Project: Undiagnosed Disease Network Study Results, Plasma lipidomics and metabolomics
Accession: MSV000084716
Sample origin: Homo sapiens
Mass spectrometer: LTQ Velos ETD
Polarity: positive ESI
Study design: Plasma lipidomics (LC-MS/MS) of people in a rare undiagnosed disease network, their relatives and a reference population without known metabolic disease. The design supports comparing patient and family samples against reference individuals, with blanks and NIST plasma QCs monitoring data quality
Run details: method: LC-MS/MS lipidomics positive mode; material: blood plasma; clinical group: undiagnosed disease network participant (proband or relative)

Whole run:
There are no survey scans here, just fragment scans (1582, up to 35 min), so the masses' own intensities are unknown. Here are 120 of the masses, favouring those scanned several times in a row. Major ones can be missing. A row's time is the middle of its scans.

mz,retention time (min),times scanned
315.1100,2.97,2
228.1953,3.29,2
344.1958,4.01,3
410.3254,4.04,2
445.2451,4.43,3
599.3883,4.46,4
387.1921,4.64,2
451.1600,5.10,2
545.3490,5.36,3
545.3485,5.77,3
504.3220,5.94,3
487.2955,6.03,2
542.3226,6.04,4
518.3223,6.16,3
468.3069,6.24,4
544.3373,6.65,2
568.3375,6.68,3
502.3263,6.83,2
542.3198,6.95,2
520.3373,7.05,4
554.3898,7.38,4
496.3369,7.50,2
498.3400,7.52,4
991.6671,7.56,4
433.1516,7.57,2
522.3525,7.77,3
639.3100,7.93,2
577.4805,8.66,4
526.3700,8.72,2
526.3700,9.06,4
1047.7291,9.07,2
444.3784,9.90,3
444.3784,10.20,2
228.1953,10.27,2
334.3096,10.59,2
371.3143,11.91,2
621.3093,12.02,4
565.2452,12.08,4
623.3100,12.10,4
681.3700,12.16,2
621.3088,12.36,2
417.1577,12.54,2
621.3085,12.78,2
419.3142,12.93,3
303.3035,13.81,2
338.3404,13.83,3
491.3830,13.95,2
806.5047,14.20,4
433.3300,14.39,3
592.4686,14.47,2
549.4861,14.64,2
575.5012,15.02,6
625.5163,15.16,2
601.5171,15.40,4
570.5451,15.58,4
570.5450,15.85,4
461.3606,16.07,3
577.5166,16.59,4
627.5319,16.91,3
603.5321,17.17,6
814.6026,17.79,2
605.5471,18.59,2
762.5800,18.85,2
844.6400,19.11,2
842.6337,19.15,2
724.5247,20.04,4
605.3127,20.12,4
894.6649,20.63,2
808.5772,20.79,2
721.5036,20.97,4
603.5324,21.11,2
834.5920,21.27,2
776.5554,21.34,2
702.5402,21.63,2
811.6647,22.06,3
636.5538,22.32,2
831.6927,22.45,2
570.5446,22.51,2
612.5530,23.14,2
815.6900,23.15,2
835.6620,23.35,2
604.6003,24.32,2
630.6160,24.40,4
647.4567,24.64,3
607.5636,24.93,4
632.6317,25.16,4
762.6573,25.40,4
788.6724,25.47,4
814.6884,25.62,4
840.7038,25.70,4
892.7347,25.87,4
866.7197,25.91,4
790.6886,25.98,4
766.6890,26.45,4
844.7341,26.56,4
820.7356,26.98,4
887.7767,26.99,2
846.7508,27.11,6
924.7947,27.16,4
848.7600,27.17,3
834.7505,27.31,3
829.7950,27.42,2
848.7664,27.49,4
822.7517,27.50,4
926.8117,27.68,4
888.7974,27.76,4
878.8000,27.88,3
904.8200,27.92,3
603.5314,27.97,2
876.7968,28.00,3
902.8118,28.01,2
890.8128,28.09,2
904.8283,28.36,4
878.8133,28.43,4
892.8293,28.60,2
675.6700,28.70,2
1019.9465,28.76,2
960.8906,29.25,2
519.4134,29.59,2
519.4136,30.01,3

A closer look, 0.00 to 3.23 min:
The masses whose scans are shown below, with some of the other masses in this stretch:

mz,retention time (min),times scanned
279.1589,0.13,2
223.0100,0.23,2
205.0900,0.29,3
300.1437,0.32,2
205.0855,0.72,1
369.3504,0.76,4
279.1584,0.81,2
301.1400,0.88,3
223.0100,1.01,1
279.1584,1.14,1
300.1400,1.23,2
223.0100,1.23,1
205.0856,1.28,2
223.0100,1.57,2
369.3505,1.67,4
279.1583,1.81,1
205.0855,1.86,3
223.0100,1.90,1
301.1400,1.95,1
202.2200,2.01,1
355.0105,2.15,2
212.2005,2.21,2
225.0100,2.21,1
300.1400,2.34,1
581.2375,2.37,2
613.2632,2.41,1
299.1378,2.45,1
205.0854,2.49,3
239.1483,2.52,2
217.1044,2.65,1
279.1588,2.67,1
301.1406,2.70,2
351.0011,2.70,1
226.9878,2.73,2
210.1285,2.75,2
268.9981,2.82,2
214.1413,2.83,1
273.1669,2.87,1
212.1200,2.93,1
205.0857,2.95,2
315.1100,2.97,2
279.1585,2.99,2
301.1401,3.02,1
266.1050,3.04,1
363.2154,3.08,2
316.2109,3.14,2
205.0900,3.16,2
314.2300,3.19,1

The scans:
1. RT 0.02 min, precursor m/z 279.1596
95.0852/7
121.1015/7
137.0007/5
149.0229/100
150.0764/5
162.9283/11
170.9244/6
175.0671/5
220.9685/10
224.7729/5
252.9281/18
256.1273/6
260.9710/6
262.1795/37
By mass alone: 121.1015 C9H13+, 95.0852 C7H11+. No formula scored well. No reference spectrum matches.

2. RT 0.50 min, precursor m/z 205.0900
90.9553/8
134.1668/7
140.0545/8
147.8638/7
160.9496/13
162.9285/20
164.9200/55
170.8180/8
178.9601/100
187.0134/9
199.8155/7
Reads as inorganic or metal-containing ion.

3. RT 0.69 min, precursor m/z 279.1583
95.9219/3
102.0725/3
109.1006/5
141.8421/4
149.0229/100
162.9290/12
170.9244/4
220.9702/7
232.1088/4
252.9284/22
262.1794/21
Likely formula C16H22O4 ([M+H]+, ion C16H23O4+). This scan alone may not settle the call.
Assigned peaks: 109.1006 = C8H13+ (loss of C8H10O4); 149.0229 = C8H5O3+ (loss of C8H18O)

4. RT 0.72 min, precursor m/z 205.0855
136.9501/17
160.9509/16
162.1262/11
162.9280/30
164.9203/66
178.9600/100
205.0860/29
Reads as inorganic or metal-containing ion.

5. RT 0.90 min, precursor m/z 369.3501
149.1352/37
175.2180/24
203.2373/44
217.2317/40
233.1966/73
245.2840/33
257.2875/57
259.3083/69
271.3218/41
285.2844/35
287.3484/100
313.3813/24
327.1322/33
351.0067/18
Ion formula C27H45+; adduct and structure open. This scan alone may not settle the call. Some main peaks are unassigned, so the spectrum may be mixed.

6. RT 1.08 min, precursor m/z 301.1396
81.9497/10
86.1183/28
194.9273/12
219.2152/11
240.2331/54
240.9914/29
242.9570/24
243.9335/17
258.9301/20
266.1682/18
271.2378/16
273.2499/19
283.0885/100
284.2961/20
Ion formula C16H22NaO4+; adduct and structure open. This ion alone may not settle the call. Some main peaks are unassigned, so the spectrum may be mixed.

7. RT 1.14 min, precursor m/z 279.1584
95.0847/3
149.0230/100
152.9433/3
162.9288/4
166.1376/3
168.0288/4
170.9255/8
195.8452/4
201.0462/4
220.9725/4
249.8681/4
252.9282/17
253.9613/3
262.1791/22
Likely formula C16H22O4 ([M+H]+, ion C16H23O4+). Likely class: Benzene and substituted derivatives. This scan alone may not settle the call.
Assigned peaks: 149.0230 = C8H5O3+ (loss of C8H18O)

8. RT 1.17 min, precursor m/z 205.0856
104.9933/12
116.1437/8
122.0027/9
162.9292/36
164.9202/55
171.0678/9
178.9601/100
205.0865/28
Reads as inorganic or metal-containing ion.

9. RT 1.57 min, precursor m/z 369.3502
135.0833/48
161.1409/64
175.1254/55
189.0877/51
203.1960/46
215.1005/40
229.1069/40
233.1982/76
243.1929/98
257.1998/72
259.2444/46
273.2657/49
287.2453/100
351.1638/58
Ion formula C27H45+; adduct and structure open. This scan alone may not settle the call. Some main peaks are unassigned, so the spectrum may be mixed.

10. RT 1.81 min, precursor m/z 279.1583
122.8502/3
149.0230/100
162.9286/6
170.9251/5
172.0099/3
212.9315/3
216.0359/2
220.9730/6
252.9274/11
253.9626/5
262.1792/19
Likely formula C16H22O4 ([M+H]+, ion C16H23O4+). This scan alone may not settle the call.
Assigned peaks: 149.0230 = C8H5O3+ (loss of C8H18O)

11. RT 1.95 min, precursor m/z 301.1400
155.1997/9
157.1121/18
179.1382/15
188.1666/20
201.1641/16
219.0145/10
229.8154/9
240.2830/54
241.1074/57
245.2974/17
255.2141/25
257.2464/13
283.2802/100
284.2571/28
Ion formula C16H22NaO4+; adduct and structure open. This ion alone may not settle the call. Some main peaks are unassigned, so the spectrum may be mixed.

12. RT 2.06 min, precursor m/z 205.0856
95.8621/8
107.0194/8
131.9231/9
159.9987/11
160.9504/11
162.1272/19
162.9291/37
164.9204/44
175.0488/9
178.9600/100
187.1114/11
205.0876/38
Reads as inorganic or metal-containing ion.

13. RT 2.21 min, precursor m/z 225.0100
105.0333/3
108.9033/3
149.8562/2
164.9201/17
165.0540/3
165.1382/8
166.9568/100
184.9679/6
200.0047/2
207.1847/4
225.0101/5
Reads as inorganic or metal-containing ion.

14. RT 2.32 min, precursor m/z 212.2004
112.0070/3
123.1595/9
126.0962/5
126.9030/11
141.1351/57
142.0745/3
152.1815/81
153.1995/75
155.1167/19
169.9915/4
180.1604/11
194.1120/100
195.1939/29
Ion formula probably C13H26NO+. This scan alone may not settle the call. Some main peaks are unassigned, so the spectrum may be mixed.

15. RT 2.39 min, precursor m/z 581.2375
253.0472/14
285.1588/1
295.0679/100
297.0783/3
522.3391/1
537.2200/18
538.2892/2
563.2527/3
Ion formula probably C33H33N4O6+. This scan alone may not settle the call.
Assigned peaks: 253.0472 = C13H7N3O3+•; 295.0679 = C11H11N4O6+

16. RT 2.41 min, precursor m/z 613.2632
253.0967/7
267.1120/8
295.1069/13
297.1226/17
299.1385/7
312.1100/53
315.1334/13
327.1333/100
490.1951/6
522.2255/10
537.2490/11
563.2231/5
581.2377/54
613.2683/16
Likely formula C34H36N4O7 ([M+H]+, ion C34H37N4O7+). Likely class: Tetrapyrroles and derivatives.
Assigned peaks: 253.0967 = C15H13N2O2+; 267.1120 = C16H15N2O2+; 295.1069 = C17H15N2O3+; 297.1226 = C17H17N2O3+; 299.1385 = C17H19N2O3+; 312.1100 = C17H16N2O4+•; 315.1334 = C17H19N2O4+; 327.1333 = C18H19N2O4+; 490.1951 = C27H28N3O6+ (loss of C7H9NO); 522.2255 = C33H32NO5+ (loss of CH5N3O2); 537.2490 = C32H33N4O4+ (loss of C2H4O3); 581.2377 = C33H33N4O6+ (loss of CH4O); 613.2683 = C34H37N4O7+ (precursor)

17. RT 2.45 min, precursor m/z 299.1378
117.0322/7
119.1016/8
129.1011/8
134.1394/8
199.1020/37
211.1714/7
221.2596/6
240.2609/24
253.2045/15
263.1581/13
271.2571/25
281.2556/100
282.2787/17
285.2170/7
Ion formula probably C17H19N2O3+. This scan alone may not settle the call. Some main peaks are unassigned, so the spectrum may be mixed.

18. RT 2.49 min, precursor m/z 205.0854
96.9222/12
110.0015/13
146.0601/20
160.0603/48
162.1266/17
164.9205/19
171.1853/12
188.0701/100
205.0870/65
Ion formula probably C12H13O3+. This scan alone may not settle the call.

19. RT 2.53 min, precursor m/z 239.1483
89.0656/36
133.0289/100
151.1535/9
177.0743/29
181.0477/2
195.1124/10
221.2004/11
Ion formula probably C10H23O6+. This scan alone may not settle the call. Some main peaks are unassigned, so the spectrum may be mixed.

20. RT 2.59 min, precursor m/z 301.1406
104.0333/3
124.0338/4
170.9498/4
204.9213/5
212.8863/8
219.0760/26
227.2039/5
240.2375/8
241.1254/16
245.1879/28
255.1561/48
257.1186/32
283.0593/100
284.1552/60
Ion formula probably C16H22NaO4+. This scan alone may not settle the call. Some main peaks are unassigned, so the spectrum may be mixed.

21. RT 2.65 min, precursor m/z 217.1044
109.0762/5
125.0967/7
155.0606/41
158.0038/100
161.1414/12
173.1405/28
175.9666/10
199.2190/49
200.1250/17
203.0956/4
By mass alone: 109.0762 C6H9N2+. No formula scored well. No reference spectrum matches.

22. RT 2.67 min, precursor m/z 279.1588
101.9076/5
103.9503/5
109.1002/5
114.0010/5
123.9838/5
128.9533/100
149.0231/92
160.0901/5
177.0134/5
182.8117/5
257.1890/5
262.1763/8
Ion formula probably C16H23O4+. This scan alone may not settle the call.

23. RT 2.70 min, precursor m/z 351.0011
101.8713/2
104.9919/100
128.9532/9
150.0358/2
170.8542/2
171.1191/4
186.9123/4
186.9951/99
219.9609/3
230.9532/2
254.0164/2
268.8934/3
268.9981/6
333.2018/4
Likely salt cluster ion: C8H12O8Na5+.

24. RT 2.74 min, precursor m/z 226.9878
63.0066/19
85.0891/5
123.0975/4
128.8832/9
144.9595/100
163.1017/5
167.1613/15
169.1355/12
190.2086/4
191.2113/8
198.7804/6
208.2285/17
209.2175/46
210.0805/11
Reads as inorganic or metal-containing ion. This scan alone may not settle the call.

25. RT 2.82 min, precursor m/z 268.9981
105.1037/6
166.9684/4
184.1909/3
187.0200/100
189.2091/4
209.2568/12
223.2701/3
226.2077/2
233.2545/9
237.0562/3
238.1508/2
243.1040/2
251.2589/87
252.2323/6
Ion formula probably C10H7Cl2N4O+. This scan alone may not settle the call. Some main peaks are unassigned, so the spectrum may be mixed.

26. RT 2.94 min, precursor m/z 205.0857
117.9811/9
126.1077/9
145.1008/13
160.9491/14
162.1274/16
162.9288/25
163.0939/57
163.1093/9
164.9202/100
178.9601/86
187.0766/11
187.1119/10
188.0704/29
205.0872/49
Reads as inorganic or metal-containing ion.

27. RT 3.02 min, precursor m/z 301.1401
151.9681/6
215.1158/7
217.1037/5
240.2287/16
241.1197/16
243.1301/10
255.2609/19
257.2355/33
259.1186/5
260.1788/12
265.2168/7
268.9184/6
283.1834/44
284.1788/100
Ion formula C16H22NaO4+; adduct and structure open. This ion alone may not settle the call. Some main peaks are unassigned, so the spectrum may be mixed.

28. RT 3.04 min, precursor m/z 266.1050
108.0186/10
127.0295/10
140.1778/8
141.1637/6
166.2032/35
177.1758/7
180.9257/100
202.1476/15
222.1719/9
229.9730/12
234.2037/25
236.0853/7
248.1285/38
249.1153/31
By mass alone: 108.0186 C4H2N3O+. No formula scored well. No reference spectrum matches.

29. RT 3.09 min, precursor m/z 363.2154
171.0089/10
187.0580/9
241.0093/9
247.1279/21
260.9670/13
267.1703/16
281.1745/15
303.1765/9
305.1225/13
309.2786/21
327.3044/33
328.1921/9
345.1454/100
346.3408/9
Ion formula C21H31O5+; adduct and structure open. This scan alone may not settle the call. Some main peaks are unassigned, so the spectrum may be mixed.

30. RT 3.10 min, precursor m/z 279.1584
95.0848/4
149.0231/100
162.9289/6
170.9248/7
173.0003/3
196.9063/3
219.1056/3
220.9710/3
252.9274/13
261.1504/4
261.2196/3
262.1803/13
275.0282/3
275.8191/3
Likely formula C16H22O4 ([M+H]+, ion C16H23O4+). Likely class: Benzene and substituted derivatives. This scan alone may not settle the call.
Assigned peaks: 95.0848 = C7H11+ (loss of C9H12O4); 149.0231 = C8H5O3+ (loss of C8H18O)

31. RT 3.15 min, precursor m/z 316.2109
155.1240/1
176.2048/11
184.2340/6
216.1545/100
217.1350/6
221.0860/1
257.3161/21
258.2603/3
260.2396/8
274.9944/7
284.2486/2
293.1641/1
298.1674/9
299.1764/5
Ion formula C16H30NO5+; adduct and structure open. This scan alone may not settle the call. Some main peaks are unassigned, so the spectrum may be mixed.

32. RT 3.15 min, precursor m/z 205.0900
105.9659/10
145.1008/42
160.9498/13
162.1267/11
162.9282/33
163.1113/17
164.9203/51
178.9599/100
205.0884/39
Reads as inorganic or metal-containing ion.

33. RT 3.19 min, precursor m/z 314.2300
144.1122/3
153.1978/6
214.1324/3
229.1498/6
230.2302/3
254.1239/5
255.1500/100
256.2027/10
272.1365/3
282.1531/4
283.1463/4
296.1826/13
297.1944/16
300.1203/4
Ion formula probably C17H32NO4+. This scan alone may not settle the call. Some main peaks are unassigned, so the spectrum may be mixed.

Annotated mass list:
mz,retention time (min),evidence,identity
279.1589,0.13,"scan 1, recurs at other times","unknown (perhaps background, or a peak's tail)"
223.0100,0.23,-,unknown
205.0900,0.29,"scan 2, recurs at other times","probably an inorganic or metal-containing ion (perhaps background, or a peak's tail)"
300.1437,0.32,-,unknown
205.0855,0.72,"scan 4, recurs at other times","probably an inorganic or metal-containing ion (perhaps background, or a peak's tail)"
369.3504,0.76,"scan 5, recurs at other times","probably C27H45+ (the spectrum may be mixed) (perhaps background, or a peak's tail)"
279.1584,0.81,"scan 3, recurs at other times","probably C16H22O4 [M+H]+ (perhaps background, or a peak's tail)"
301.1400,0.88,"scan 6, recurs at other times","probably C16H22NaO4+ (the spectrum may be mixed) (perhaps background, or a peak's tail)"
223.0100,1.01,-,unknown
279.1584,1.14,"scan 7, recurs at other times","probably C16H22O4 [M+H]+ (perhaps background, or a peak's tail)"
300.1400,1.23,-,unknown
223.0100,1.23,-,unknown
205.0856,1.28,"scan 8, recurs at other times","probably an inorganic or metal-containing ion (perhaps background, or a peak's tail)"
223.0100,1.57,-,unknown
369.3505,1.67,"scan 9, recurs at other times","probably C27H45+ (the spectrum may be mixed) (perhaps background, or a peak's tail)"
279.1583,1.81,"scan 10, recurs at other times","probably C16H22O4 [M+H]+ (perhaps background, or a peak's tail)"
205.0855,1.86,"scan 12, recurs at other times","probably an inorganic or metal-containing ion (perhaps background, or a peak's tail)"
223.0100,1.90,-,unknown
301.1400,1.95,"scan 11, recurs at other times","probably C16H22NaO4+ (the spectrum may be mixed) (perhaps background, or a peak's tail)"
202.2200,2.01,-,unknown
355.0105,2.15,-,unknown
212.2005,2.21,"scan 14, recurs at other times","tentatively C13H26NO+ (the spectrum may be mixed) (perhaps background, or a peak's tail)"
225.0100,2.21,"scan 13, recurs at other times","probably an inorganic or metal-containing ion (perhaps background, or a peak's tail)"
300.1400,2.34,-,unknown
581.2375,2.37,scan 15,tentatively C33H33N4O6+
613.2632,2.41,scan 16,probably C34H36N4O7 [M+H]+
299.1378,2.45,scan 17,tentatively C17H19N2O3+ (the spectrum may be mixed)
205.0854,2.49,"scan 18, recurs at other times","tentatively C12H13O3+ (perhaps background, or a peak's tail)"
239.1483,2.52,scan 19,tentatively C10H23O6+ (the spectrum may be mixed)
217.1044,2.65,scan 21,unknown
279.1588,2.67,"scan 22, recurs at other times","tentatively C16H23O4+ (perhaps background, or a peak's tail)"
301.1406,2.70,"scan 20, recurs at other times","tentatively C16H22NaO4+ (the spectrum may be mixed) (perhaps background, or a peak's tail)"
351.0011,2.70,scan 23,probably a salt cluster ion
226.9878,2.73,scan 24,probably an inorganic or metal-containing ion
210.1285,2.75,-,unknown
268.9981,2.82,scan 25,tentatively C10H7Cl2N4O+ (the spectrum may be mixed)
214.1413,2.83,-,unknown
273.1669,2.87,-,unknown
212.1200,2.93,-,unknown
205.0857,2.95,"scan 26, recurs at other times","probably an inorganic or metal-containing ion (perhaps background, or a peak's tail)"
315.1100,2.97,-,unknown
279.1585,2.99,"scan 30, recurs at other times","probably C16H22O4 [M+H]+ (perhaps background, or a peak's tail)"
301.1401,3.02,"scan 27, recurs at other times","probably C16H22NaO4+ (the spectrum may be mixed) (perhaps background, or a peak's tail)"
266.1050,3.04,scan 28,unknown
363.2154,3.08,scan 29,probably C21H31O5+ (the spectrum may be mixed)
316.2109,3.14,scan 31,probably C16H30NO5+ (the spectrum may be mixed)
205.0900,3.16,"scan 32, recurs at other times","probably an inorganic or metal-containing ion (perhaps background, or a peak's tail)"
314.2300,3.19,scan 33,tentatively C17H32NO4+ (the spectrum may be mixed)